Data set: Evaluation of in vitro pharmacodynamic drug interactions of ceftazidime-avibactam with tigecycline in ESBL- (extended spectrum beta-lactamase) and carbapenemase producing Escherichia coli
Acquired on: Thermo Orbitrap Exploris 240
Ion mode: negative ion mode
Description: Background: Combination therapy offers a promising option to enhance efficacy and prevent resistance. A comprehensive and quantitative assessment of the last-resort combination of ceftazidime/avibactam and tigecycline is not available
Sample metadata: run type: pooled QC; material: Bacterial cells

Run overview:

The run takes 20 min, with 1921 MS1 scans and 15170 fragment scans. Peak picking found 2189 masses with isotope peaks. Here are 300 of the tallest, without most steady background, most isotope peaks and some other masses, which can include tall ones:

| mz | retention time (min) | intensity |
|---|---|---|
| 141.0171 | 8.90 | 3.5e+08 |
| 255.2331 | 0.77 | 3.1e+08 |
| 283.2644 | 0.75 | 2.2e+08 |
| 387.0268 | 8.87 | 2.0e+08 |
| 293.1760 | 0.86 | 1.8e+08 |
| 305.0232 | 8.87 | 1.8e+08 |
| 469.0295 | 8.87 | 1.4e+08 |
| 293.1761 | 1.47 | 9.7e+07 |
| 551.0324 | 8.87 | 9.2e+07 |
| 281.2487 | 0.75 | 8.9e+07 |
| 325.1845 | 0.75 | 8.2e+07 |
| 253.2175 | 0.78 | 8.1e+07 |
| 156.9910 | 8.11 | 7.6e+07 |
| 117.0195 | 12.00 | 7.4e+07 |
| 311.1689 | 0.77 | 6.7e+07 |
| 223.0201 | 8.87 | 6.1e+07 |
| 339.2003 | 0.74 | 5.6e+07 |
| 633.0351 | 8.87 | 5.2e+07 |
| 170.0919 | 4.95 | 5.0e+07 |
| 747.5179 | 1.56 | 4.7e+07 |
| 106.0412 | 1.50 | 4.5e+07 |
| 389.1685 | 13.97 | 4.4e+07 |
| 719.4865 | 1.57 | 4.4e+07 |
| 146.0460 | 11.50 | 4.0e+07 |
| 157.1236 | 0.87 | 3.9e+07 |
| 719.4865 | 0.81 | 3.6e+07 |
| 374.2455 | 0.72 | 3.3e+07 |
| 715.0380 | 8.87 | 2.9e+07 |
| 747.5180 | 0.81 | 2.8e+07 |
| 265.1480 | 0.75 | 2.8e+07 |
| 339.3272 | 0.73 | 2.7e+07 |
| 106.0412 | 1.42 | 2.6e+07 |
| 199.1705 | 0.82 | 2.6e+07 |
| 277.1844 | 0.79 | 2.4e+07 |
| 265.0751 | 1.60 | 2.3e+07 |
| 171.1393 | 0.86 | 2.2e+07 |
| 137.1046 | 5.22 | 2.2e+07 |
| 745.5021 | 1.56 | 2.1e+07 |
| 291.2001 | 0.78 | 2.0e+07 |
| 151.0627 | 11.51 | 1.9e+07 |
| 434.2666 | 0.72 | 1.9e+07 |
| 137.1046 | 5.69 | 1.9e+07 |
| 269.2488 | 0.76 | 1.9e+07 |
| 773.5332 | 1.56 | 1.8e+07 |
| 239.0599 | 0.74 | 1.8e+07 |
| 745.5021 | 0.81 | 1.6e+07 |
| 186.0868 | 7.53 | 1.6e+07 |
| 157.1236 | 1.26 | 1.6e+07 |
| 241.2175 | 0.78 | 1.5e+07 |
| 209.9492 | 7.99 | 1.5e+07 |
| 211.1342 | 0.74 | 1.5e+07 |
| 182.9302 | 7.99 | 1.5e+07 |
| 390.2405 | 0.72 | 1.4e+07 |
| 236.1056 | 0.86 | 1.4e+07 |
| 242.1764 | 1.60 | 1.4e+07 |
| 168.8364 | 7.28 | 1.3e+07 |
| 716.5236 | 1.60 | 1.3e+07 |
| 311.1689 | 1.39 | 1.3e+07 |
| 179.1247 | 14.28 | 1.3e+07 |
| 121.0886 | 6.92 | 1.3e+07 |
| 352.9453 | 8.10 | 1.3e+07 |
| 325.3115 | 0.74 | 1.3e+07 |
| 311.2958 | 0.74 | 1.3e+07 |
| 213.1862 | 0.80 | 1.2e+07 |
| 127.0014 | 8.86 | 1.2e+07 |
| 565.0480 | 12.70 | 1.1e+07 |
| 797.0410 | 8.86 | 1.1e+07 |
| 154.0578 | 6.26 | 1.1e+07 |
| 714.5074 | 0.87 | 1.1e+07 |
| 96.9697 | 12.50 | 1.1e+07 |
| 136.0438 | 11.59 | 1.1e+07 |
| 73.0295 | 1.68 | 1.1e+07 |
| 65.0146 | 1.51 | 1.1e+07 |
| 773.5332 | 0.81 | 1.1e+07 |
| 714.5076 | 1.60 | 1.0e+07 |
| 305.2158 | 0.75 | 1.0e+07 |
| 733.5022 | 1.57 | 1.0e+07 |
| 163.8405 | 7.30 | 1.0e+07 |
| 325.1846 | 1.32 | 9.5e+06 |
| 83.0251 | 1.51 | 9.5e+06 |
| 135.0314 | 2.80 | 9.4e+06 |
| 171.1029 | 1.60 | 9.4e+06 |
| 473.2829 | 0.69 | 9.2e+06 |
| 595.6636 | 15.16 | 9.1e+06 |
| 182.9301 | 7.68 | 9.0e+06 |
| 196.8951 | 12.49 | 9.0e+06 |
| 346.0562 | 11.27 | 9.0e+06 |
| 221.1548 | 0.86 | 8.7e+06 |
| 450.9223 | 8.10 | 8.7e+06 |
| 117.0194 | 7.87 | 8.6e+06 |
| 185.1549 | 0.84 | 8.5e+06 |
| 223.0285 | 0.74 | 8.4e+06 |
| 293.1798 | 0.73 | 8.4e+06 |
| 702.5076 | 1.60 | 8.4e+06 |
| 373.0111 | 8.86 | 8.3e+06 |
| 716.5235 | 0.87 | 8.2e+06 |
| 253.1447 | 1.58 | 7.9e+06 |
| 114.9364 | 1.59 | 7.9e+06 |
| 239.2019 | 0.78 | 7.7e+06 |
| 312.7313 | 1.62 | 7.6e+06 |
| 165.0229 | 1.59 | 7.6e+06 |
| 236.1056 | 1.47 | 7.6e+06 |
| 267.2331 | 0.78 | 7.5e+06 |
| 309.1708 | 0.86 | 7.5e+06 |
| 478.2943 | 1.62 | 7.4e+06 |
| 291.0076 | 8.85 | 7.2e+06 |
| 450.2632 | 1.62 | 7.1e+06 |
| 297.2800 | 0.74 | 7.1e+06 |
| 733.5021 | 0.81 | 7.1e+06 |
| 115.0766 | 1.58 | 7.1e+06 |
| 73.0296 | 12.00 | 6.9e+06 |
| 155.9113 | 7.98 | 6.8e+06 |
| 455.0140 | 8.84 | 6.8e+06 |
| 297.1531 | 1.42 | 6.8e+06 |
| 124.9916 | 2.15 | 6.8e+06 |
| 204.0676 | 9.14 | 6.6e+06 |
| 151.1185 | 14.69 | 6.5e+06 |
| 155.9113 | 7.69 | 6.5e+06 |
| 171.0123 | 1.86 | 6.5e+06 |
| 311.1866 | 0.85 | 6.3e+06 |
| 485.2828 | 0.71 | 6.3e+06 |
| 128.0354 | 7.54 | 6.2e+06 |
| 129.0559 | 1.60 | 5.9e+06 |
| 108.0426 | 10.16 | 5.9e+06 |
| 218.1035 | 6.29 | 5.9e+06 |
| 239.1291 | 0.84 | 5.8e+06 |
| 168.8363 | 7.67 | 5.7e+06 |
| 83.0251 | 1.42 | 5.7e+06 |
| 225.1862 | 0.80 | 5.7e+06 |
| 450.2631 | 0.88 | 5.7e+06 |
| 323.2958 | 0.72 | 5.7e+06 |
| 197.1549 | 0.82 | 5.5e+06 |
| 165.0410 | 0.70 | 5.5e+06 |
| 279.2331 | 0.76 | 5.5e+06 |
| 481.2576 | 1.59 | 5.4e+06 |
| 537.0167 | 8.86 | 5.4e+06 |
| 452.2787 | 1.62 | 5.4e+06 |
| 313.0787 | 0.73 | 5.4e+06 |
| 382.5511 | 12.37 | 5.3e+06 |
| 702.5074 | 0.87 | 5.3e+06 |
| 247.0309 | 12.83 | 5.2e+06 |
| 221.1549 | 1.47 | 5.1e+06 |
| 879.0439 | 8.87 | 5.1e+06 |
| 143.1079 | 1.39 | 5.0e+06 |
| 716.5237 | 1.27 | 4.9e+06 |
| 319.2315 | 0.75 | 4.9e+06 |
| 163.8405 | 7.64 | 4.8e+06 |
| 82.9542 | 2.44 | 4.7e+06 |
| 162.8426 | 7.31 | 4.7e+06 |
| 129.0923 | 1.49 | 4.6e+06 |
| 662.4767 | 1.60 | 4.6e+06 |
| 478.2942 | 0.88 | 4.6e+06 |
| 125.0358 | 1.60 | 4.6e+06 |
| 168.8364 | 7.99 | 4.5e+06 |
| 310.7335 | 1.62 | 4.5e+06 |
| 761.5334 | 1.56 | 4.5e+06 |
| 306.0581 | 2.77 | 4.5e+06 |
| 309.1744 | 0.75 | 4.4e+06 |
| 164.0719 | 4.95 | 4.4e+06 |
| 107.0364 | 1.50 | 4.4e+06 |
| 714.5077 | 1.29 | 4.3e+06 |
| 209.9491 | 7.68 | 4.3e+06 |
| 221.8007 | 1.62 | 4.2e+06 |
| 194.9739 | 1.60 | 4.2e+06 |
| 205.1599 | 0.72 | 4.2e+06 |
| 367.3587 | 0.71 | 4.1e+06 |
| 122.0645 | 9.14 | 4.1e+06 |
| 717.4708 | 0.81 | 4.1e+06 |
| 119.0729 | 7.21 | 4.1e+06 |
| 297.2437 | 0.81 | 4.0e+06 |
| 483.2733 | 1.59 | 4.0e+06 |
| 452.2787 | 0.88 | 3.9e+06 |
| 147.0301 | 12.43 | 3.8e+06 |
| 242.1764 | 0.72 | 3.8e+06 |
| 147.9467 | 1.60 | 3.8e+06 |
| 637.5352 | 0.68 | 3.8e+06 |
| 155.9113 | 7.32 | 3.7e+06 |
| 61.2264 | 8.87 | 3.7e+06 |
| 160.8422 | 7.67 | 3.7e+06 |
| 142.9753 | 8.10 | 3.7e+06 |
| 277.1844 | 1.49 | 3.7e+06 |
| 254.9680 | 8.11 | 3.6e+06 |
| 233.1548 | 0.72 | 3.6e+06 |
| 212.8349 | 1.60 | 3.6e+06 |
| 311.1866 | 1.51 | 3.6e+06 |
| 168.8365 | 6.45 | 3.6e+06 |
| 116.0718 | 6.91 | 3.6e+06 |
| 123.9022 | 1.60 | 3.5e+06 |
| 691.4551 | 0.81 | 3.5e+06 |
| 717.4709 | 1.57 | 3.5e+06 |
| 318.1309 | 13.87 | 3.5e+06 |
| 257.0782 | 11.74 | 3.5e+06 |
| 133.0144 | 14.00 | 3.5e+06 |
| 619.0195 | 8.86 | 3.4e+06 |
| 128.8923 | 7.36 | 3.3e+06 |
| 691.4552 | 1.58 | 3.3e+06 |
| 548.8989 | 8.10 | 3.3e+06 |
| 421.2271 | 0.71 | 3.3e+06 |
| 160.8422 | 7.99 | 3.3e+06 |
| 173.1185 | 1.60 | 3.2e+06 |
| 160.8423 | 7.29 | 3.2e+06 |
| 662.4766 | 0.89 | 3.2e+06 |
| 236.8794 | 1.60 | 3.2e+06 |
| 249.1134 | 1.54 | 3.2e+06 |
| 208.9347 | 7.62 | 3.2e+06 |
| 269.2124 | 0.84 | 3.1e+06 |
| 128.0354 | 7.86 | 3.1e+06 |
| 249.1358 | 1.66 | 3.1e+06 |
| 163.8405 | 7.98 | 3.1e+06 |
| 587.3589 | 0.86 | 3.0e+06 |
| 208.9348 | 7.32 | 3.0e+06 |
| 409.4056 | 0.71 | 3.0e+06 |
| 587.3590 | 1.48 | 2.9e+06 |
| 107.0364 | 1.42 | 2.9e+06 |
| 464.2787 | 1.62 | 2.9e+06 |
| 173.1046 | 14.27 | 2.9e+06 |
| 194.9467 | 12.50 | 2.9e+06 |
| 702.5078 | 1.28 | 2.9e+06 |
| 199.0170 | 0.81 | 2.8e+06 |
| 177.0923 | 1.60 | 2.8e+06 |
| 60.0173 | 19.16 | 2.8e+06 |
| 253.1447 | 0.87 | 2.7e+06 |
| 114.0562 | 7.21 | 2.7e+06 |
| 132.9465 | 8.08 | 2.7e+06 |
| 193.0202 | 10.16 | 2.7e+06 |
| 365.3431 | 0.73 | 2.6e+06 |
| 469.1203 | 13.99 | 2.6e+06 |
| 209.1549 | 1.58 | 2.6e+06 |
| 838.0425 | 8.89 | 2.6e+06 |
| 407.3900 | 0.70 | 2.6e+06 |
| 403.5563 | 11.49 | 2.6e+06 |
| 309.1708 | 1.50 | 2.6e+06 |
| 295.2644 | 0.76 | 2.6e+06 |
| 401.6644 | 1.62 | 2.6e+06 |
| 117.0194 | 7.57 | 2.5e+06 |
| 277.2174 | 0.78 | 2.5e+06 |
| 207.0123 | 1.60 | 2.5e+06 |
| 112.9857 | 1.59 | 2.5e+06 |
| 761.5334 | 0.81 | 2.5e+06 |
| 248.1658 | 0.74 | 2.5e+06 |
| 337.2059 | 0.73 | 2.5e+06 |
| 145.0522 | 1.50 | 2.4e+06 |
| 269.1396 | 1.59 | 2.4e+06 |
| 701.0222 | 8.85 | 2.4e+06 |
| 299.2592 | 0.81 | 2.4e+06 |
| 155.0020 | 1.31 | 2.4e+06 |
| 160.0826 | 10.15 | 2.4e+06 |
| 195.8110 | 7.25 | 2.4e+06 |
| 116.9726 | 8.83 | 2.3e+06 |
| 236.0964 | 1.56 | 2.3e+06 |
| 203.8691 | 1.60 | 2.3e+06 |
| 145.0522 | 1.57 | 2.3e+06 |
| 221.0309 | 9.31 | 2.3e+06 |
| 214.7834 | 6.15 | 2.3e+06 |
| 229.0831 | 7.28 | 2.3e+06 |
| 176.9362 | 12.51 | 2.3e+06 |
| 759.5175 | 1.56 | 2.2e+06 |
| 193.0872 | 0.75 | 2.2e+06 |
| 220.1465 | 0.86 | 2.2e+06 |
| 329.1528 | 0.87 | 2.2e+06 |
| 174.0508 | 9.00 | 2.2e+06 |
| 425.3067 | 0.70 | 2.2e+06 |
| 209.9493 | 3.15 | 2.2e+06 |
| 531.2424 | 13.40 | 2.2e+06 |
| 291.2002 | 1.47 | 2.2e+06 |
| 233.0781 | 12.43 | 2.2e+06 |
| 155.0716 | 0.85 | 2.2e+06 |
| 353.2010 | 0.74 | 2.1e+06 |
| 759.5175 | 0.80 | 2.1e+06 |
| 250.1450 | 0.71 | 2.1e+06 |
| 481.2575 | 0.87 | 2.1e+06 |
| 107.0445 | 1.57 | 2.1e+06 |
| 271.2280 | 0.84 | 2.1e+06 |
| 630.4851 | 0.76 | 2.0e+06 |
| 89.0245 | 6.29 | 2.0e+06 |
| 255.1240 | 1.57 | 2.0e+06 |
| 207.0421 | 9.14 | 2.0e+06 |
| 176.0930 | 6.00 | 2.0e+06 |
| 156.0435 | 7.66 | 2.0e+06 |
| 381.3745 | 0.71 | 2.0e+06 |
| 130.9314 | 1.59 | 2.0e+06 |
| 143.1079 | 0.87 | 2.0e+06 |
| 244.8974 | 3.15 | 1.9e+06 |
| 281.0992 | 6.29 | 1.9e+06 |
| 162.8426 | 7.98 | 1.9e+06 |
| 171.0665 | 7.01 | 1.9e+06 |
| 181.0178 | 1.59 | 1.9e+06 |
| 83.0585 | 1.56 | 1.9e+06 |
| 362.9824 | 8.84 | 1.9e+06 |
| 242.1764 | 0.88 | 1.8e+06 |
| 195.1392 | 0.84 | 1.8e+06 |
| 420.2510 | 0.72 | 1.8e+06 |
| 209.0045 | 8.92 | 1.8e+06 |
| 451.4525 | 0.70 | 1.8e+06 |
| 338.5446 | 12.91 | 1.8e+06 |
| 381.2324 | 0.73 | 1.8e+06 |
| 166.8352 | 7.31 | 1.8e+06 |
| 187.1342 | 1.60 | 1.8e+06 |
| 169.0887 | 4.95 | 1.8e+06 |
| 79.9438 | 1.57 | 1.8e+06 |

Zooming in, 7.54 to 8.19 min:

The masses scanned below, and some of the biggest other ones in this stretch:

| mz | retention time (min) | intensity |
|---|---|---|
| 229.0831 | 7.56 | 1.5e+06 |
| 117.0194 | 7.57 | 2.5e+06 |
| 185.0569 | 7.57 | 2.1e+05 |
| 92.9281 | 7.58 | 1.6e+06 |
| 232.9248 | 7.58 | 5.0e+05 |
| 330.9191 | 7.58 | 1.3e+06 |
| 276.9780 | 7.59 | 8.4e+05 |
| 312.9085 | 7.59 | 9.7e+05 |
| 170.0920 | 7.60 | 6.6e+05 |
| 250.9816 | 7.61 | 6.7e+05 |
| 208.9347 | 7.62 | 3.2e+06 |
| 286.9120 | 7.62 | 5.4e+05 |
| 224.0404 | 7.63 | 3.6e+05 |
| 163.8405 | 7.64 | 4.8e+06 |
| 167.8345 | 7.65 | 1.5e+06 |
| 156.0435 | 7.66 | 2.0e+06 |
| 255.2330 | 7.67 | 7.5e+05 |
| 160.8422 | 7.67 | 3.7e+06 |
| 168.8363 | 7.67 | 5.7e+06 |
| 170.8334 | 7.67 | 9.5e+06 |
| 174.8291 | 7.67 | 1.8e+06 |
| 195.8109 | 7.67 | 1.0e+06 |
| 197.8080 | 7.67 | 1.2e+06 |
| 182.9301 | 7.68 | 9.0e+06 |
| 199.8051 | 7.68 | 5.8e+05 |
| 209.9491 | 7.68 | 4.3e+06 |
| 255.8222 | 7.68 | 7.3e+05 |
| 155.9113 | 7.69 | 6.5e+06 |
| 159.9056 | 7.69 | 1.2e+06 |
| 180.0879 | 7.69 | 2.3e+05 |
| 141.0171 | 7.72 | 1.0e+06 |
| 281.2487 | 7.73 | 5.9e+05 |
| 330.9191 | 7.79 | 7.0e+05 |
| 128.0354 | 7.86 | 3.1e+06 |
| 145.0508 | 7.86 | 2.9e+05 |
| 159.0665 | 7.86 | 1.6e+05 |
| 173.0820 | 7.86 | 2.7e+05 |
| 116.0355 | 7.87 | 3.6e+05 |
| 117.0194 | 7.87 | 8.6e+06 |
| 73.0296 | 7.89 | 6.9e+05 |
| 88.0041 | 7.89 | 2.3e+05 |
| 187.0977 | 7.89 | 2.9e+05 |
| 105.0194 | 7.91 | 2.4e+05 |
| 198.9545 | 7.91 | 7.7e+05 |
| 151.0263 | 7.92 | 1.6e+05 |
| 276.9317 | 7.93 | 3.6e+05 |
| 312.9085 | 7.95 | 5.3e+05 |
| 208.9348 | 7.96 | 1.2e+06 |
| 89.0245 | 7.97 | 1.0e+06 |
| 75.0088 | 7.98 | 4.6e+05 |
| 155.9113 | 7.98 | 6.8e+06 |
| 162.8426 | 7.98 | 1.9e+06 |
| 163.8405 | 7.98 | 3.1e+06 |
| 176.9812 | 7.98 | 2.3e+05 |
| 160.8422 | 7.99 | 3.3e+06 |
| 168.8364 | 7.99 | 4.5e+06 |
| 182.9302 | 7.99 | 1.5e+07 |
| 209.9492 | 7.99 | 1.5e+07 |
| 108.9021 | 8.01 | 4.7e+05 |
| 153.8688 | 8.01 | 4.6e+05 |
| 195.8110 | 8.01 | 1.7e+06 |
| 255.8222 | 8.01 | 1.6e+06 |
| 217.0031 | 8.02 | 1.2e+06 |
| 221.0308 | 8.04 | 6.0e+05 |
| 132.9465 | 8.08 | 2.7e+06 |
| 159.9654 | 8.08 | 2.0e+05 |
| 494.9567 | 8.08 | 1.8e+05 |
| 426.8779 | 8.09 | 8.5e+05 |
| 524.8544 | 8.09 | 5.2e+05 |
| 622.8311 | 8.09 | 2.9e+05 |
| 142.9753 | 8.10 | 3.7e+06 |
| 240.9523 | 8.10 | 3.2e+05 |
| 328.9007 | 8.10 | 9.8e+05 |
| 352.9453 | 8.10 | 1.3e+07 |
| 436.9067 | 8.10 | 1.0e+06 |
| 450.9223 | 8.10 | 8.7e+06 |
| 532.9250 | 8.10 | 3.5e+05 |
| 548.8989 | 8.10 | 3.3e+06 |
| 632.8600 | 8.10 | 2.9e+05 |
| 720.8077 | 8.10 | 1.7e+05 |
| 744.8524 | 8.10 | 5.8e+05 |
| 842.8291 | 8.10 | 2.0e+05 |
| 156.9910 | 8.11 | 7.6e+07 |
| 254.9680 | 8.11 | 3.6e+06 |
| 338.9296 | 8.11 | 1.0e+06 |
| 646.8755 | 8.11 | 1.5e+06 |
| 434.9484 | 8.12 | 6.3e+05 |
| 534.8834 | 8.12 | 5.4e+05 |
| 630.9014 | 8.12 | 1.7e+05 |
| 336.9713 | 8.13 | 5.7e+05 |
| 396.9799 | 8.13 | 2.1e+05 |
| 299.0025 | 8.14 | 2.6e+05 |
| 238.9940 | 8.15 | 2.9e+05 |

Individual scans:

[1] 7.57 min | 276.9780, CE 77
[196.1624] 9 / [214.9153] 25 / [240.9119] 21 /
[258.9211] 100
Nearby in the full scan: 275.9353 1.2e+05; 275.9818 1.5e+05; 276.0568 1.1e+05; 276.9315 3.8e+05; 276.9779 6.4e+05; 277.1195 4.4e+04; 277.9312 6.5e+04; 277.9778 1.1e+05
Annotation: Reads as inorganic or metal-containing ion.

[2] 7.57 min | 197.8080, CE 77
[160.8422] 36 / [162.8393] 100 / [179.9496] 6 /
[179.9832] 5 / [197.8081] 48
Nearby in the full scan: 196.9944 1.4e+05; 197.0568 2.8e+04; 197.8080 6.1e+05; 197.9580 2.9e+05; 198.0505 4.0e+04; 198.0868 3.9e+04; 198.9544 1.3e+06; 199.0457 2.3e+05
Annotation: Reads as inorganic or metal-containing ion.

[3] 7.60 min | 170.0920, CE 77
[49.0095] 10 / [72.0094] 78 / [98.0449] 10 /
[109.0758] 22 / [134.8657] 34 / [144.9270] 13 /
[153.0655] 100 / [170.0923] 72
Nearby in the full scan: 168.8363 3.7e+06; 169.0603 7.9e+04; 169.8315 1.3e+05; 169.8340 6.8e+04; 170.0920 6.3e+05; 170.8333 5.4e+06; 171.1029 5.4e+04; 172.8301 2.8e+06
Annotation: Mass differences fit NH3 to 153.0655.

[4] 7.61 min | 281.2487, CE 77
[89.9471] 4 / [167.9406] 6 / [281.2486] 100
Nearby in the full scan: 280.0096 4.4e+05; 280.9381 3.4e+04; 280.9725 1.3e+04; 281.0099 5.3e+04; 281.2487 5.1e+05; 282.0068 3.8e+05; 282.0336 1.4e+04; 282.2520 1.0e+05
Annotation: Composition C18H33O2-; not identified further. A better scan would help confirm this.

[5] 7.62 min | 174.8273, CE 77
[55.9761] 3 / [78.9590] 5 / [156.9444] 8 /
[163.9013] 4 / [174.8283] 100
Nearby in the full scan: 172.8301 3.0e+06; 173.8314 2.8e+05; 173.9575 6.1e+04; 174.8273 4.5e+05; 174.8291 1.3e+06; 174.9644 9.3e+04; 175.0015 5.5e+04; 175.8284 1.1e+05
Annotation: Reads as inorganic or metal-containing ion.

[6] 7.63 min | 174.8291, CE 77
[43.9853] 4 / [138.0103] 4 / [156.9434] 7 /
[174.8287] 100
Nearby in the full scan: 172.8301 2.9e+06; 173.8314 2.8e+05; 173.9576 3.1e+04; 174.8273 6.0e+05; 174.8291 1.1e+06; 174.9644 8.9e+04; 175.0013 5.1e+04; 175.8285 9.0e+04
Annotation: Reads as inorganic or metal-containing ion. A better scan would help confirm this.

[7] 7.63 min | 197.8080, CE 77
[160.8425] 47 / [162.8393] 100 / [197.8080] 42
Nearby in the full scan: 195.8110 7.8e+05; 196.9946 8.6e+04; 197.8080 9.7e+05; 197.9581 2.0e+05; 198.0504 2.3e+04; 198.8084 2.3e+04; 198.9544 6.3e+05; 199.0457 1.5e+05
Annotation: Reads as inorganic or metal-containing ion. A better scan would help confirm this.

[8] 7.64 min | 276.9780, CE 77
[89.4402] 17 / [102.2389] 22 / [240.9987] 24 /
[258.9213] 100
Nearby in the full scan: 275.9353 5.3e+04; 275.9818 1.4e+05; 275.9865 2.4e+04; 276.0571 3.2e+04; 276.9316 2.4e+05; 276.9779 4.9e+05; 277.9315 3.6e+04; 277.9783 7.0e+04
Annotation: Reads as inorganic or metal-containing ion.

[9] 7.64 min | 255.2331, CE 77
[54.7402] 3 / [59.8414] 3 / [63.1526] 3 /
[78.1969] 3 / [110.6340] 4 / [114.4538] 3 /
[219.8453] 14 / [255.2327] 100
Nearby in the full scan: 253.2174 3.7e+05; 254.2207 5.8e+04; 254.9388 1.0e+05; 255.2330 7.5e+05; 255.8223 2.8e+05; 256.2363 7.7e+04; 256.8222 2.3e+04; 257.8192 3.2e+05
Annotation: Composition C16H31O2-; not identified further. A better scan would help confirm this.

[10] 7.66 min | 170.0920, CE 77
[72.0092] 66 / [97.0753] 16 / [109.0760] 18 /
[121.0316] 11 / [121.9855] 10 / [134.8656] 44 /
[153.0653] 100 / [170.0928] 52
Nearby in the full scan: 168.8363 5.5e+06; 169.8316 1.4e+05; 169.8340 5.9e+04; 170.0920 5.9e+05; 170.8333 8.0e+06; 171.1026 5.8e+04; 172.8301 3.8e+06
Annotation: Mass differences fit NH3 to 153.0653.

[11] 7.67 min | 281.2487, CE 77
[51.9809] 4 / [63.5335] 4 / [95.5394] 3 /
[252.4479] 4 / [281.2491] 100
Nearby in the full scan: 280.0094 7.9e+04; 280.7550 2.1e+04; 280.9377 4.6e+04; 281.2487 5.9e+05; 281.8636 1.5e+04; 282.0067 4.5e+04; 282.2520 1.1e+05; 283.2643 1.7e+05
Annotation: Composition C18H33O2-; not identified further. A better scan would help confirm this.

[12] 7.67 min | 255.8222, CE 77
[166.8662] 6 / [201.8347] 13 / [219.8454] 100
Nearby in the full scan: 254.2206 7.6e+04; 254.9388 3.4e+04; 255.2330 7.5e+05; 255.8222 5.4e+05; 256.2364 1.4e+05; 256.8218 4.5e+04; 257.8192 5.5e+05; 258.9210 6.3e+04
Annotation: Reads as inorganic or metal-containing ion. A better scan would help confirm this.

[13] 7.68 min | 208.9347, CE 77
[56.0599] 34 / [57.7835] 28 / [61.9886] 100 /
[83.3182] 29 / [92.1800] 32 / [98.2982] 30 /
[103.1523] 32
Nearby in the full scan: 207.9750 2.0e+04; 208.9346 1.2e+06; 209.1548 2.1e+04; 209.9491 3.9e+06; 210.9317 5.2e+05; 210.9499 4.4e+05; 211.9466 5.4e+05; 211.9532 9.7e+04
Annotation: Ion formula probably C5H3Cl2N2OS-. A better scan would help confirm this. Much of the strong signal is not assigned to this ion.

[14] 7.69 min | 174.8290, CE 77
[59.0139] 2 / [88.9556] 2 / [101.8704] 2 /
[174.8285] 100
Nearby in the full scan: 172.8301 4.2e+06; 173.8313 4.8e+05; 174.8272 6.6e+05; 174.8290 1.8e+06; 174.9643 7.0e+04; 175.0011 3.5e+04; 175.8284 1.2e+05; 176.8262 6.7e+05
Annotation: Reads as inorganic or metal-containing ion. A better scan would help confirm this.

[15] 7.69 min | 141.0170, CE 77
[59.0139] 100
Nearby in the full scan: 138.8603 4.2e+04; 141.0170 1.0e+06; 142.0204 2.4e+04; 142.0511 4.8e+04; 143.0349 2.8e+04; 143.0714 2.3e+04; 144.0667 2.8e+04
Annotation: Composition C4H6NaO4-; not identified further. This ion alone may not settle the call.
Annotated peaks:
59.0139 C2H3O2-

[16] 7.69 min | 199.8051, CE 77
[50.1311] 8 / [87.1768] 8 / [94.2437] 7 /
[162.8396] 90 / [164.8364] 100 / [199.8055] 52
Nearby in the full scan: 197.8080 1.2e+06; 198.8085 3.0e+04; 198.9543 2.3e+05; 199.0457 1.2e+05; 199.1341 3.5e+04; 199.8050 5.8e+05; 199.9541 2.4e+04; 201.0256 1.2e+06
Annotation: Reads as inorganic or metal-containing ion. A better scan would help confirm this.

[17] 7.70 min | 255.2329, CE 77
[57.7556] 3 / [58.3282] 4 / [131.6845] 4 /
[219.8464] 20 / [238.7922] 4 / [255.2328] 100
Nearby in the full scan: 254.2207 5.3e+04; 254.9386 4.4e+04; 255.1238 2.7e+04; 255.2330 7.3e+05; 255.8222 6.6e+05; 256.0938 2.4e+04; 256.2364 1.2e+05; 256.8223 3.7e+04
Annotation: Composition C16H31O2-; not identified further. A better scan would help confirm this.

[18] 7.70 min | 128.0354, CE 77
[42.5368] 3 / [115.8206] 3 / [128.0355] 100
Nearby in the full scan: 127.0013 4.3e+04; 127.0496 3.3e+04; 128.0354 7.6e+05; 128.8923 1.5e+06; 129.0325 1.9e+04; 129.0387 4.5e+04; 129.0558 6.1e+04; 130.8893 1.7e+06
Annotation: Composition C5H6NO3-; not identified further. A better scan would help confirm this.

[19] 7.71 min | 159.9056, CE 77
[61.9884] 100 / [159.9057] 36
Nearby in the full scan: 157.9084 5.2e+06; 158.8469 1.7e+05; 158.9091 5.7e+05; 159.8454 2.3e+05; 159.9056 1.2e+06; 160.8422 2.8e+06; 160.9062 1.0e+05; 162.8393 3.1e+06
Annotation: Reads as inorganic or metal-containing ion. A better scan would help confirm this.

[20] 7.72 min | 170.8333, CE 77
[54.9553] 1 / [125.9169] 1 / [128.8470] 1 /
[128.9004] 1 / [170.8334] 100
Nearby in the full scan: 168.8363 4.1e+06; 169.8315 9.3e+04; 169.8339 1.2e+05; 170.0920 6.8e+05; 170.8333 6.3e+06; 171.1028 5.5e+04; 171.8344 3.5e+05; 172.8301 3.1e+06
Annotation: Reads as inorganic or metal-containing ion.

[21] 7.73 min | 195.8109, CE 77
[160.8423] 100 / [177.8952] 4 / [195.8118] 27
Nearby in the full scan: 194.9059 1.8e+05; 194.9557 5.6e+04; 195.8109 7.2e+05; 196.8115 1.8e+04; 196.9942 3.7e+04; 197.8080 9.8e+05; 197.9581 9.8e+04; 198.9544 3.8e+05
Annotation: Reads as inorganic or metal-containing ion. A better scan would help confirm this.

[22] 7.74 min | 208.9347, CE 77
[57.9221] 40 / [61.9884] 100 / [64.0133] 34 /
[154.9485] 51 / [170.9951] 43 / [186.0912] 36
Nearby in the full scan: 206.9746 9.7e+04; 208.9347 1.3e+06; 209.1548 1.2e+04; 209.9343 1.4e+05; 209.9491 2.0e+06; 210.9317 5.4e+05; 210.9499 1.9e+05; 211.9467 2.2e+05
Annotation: Ion formula probably C5H3Cl2N2OS-. A better scan would help confirm this. Much of the strong signal is not assigned to this ion.

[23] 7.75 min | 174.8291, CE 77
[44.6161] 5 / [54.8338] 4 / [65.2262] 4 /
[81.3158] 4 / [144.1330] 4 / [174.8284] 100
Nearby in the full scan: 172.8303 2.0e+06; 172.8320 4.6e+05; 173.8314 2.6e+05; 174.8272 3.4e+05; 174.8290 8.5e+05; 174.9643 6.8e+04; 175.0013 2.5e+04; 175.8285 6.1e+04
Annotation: Reads as inorganic or metal-containing ion. A better scan would help confirm this.

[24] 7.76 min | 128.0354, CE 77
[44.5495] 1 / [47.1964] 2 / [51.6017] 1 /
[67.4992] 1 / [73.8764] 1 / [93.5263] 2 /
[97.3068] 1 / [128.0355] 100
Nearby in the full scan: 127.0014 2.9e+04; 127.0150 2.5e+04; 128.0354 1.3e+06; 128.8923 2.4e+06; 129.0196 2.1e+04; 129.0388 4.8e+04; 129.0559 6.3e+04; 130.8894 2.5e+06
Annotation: Composition C5H6NO3-; not identified further. A better scan would help confirm this.

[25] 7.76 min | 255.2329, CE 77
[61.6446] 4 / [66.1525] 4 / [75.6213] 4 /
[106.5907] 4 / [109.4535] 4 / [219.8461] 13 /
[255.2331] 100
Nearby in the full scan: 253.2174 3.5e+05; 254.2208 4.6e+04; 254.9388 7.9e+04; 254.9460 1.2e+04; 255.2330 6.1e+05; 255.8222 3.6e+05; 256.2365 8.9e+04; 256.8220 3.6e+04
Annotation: Composition C16H31O2-; not identified further. A better scan would help confirm this.

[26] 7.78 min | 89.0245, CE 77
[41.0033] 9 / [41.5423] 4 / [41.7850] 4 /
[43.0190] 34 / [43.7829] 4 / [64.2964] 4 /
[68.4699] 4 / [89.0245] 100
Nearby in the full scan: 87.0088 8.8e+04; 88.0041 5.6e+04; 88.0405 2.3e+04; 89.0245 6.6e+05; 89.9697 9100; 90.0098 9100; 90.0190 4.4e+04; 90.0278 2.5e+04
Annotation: Composition C3H5O3-; not identified further.
Annotated peaks:
41.0033 C2HO-
43.0190 C2H3O-
89.0245 precursor

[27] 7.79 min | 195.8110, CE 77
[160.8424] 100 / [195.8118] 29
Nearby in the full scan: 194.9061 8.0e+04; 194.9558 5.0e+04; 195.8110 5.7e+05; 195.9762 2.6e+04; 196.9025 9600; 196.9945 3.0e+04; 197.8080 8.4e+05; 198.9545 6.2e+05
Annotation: Reads as inorganic or metal-containing ion. A better scan would help confirm this.

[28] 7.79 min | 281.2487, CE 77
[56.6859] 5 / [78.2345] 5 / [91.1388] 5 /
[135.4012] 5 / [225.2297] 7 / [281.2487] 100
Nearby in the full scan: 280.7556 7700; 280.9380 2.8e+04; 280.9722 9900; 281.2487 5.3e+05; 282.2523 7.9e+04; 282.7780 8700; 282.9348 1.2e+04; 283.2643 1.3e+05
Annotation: Composition C18H33O2-; not identified further. A better scan would help confirm this.

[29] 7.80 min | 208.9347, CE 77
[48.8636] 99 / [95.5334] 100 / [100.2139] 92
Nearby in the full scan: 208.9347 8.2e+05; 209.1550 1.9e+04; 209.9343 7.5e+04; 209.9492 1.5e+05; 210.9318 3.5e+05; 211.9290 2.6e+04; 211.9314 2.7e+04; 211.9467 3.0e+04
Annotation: Ion formula probably C5H3Cl2N2OS-. A better scan would help confirm this. Much of the strong signal is not assigned to this ion.

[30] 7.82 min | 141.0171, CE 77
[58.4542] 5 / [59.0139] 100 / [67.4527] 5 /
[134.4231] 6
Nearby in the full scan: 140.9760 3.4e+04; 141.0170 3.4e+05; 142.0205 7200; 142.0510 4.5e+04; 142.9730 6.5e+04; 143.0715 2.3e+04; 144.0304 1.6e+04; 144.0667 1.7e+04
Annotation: Ion formula probably C4H6NaO4-. This ion alone may not settle the call.
Annotated peaks:
59.0139 C2H3O2-

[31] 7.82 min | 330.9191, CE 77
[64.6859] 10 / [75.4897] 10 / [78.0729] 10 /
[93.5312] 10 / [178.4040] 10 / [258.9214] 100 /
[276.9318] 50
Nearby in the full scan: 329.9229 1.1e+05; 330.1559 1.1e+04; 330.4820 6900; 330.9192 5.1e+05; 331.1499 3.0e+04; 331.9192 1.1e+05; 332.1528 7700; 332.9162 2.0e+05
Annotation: Reads as inorganic or metal-containing ion. A better scan would help confirm this.

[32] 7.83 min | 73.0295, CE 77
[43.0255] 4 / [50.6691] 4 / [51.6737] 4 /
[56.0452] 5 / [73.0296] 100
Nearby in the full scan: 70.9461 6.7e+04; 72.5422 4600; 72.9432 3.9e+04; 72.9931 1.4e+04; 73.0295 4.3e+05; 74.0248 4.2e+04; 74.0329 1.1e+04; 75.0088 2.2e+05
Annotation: Composition C3H5O2-; not identified further. A better scan would help confirm this.

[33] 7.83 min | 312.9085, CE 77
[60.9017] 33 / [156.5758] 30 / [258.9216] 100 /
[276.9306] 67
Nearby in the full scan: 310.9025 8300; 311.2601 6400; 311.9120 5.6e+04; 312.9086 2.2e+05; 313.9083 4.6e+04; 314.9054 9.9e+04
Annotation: Reads as inorganic or metal-containing ion. A better scan would help confirm this.

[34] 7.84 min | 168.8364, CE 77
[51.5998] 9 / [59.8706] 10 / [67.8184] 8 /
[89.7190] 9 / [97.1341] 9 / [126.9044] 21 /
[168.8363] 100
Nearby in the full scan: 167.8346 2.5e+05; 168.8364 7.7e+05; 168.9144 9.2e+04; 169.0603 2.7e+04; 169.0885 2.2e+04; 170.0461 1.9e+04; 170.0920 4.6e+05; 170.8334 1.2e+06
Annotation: Reads as inorganic or metal-containing ion. A better scan would help confirm this.

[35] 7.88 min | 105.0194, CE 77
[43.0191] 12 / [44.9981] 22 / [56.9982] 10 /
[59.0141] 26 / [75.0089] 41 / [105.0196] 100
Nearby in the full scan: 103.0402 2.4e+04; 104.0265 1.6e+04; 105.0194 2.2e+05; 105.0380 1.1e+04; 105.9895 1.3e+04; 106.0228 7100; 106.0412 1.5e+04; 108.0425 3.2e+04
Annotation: Tentative: Glyceric acid (C3H6O4, [M-H]-), O=C(O)C(O)CO, or a close isomer. (Organic oxygen compounds > Organooxygen compounds).
Annotated peaks:
43.0191 C2H3O-
44.9981 CHO2-
56.9982 C2HO2-
59.0141 C2H3O2-
75.0089 C2H3O3-
105.0196 precursor

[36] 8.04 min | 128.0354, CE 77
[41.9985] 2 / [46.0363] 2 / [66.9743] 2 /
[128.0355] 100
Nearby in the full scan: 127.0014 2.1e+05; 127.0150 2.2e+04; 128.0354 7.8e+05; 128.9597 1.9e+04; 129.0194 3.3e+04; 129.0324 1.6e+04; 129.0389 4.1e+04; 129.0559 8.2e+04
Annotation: Composition C5H6NO3-; not identified further.

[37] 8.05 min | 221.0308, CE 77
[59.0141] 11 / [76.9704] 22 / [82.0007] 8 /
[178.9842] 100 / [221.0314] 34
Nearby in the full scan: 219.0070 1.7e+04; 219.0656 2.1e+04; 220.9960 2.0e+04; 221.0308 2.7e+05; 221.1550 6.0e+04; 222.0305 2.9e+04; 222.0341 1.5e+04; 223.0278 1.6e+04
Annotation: Reads as inorganic or metal-containing ion.

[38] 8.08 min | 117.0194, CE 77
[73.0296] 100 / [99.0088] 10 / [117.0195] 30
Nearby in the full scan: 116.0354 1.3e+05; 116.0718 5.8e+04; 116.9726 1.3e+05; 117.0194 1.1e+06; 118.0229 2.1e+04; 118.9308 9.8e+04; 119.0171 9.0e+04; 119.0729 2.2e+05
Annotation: [M-H]- of C4H6O4, probably Succinic acid, O=C(O)CCC(=O)O.
Chance of each structure for C4H6O4 [M-H]-:
Succinic acid, O=C(O)CCC(=O)O: 0.78
something else: 0.22
Annotated peaks:
73.0296 C3H5O2-
99.0088 C4H3O3-
117.0195 precursor

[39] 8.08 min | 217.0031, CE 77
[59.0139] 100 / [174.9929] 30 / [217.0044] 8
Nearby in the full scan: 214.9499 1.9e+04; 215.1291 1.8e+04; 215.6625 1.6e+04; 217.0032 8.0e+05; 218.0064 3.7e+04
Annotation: Mass differences fit C2H2O to 174.9929. Ranked ion formulas (unconfirmed): C4H11O6P2- 0.29.

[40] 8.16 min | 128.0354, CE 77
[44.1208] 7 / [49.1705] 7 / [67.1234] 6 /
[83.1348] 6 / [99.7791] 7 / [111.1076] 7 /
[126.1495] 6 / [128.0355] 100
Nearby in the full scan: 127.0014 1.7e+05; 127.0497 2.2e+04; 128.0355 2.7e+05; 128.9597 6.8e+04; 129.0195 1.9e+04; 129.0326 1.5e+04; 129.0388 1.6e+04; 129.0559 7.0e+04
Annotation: Ion formula probably C5H6NO3-. A better scan would help confirm this.

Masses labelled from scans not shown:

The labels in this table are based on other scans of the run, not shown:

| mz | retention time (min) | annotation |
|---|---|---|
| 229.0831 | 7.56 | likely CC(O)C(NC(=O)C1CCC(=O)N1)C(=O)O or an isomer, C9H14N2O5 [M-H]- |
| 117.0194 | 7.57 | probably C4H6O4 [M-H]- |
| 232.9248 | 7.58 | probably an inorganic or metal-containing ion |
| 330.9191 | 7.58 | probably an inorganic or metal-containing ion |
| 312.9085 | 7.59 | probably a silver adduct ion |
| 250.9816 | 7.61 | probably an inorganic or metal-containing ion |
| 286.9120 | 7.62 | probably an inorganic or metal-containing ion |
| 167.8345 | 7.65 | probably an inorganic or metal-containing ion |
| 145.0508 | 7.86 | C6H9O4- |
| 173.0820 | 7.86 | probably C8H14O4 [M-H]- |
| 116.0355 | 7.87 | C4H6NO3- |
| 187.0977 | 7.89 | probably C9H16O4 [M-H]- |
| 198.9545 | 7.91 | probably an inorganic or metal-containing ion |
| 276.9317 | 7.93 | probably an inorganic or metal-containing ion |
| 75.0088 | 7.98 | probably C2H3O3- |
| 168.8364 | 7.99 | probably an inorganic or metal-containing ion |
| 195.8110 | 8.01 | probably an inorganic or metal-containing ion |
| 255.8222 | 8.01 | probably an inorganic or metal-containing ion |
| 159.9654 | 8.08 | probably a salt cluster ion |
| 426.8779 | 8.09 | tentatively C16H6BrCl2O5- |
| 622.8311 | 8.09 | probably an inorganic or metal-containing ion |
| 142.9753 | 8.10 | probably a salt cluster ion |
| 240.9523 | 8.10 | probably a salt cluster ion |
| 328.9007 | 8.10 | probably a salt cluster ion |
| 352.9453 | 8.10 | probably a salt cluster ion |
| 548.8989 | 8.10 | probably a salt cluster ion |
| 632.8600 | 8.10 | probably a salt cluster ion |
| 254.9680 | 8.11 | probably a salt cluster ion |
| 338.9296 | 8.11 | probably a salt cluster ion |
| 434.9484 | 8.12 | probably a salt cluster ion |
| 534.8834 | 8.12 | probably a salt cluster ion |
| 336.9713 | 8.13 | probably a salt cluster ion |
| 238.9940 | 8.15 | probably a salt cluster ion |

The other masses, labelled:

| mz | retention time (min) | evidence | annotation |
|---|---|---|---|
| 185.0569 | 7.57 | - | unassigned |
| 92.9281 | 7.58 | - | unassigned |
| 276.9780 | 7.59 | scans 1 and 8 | probably an inorganic or metal-containing ion |
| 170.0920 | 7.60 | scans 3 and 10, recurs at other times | unassigned (perhaps background, or a peak's tail) |
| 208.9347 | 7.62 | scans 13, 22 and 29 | tentatively C5H3Cl2N2OS- (the spectrum may be mixed) |
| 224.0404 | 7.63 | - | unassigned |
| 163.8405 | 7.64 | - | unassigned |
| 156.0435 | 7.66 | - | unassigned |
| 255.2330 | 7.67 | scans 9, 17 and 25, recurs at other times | probably C16H31O2- (perhaps background, or a peak's tail) |
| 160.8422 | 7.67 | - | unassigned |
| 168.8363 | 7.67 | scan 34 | probably an inorganic or metal-containing ion |
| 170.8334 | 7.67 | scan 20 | probably an inorganic or metal-containing ion |
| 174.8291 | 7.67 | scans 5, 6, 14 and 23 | probably an inorganic or metal-containing ion |
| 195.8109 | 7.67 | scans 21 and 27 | probably an inorganic or metal-containing ion |
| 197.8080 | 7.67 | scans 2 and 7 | probably an inorganic or metal-containing ion |
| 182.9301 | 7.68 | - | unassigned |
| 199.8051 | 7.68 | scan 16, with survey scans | probably an isotope peak of 197.8080 |
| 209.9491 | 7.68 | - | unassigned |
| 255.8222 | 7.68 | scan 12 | probably an inorganic or metal-containing ion |
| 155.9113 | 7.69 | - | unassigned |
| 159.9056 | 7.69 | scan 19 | probably an inorganic or metal-containing ion |
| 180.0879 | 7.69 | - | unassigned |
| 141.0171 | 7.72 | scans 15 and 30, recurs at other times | probably C4H6NaO4- (perhaps background, or a peak's tail) |
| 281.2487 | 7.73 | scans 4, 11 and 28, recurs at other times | probably C18H33O2- (perhaps background, or a peak's tail) |
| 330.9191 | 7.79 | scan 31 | probably an inorganic or metal-containing ion |
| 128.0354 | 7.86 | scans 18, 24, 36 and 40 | probably C5H6NO3- |
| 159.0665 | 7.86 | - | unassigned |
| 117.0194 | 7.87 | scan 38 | likely Succinic acid, C4H6O4 [M-H]- |
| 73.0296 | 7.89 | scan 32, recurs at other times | probably C3H5O2- (perhaps background, or a peak's tail) |
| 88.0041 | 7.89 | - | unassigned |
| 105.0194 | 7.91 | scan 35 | tentatively Glyceric acid or an isomer, C3H6O4 [M-H]- |
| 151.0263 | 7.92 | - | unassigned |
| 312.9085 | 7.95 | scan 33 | probably an inorganic or metal-containing ion |
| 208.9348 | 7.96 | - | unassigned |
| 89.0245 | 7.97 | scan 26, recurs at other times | C3H5O3- (perhaps background, or a peak's tail) |
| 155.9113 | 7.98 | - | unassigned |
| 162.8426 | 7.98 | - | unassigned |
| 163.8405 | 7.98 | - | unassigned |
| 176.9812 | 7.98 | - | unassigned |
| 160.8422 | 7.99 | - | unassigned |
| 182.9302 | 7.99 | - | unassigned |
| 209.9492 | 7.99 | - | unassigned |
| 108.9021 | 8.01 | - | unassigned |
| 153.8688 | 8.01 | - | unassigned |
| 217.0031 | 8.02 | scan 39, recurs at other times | unassigned (perhaps background, or a peak's tail) |
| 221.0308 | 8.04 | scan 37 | probably an inorganic or metal-containing ion |
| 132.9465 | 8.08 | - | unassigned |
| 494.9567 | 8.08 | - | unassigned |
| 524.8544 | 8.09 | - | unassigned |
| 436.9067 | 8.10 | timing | probably [M+HCOO]- of the molecule that gives 426.8779 (tentatively C16H6BrClO5) |
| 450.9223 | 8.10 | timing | probably [M+CH3COO]- of the molecule that gives 426.8779 (tentatively C16H6BrClO5) |
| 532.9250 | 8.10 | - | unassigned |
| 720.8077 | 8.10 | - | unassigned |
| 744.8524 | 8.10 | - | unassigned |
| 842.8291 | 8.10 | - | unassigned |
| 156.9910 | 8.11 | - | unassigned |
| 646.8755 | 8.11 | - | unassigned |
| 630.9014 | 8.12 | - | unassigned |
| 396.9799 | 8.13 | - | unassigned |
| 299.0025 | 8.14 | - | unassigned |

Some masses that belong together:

- At 8.09 min, 3 masses probably come from one molecule, C16H6BrClO5: 426.8779 [M+Cl]-, 436.9067 [M+HCOO]- and 450.9223 [M+CH3COO]-.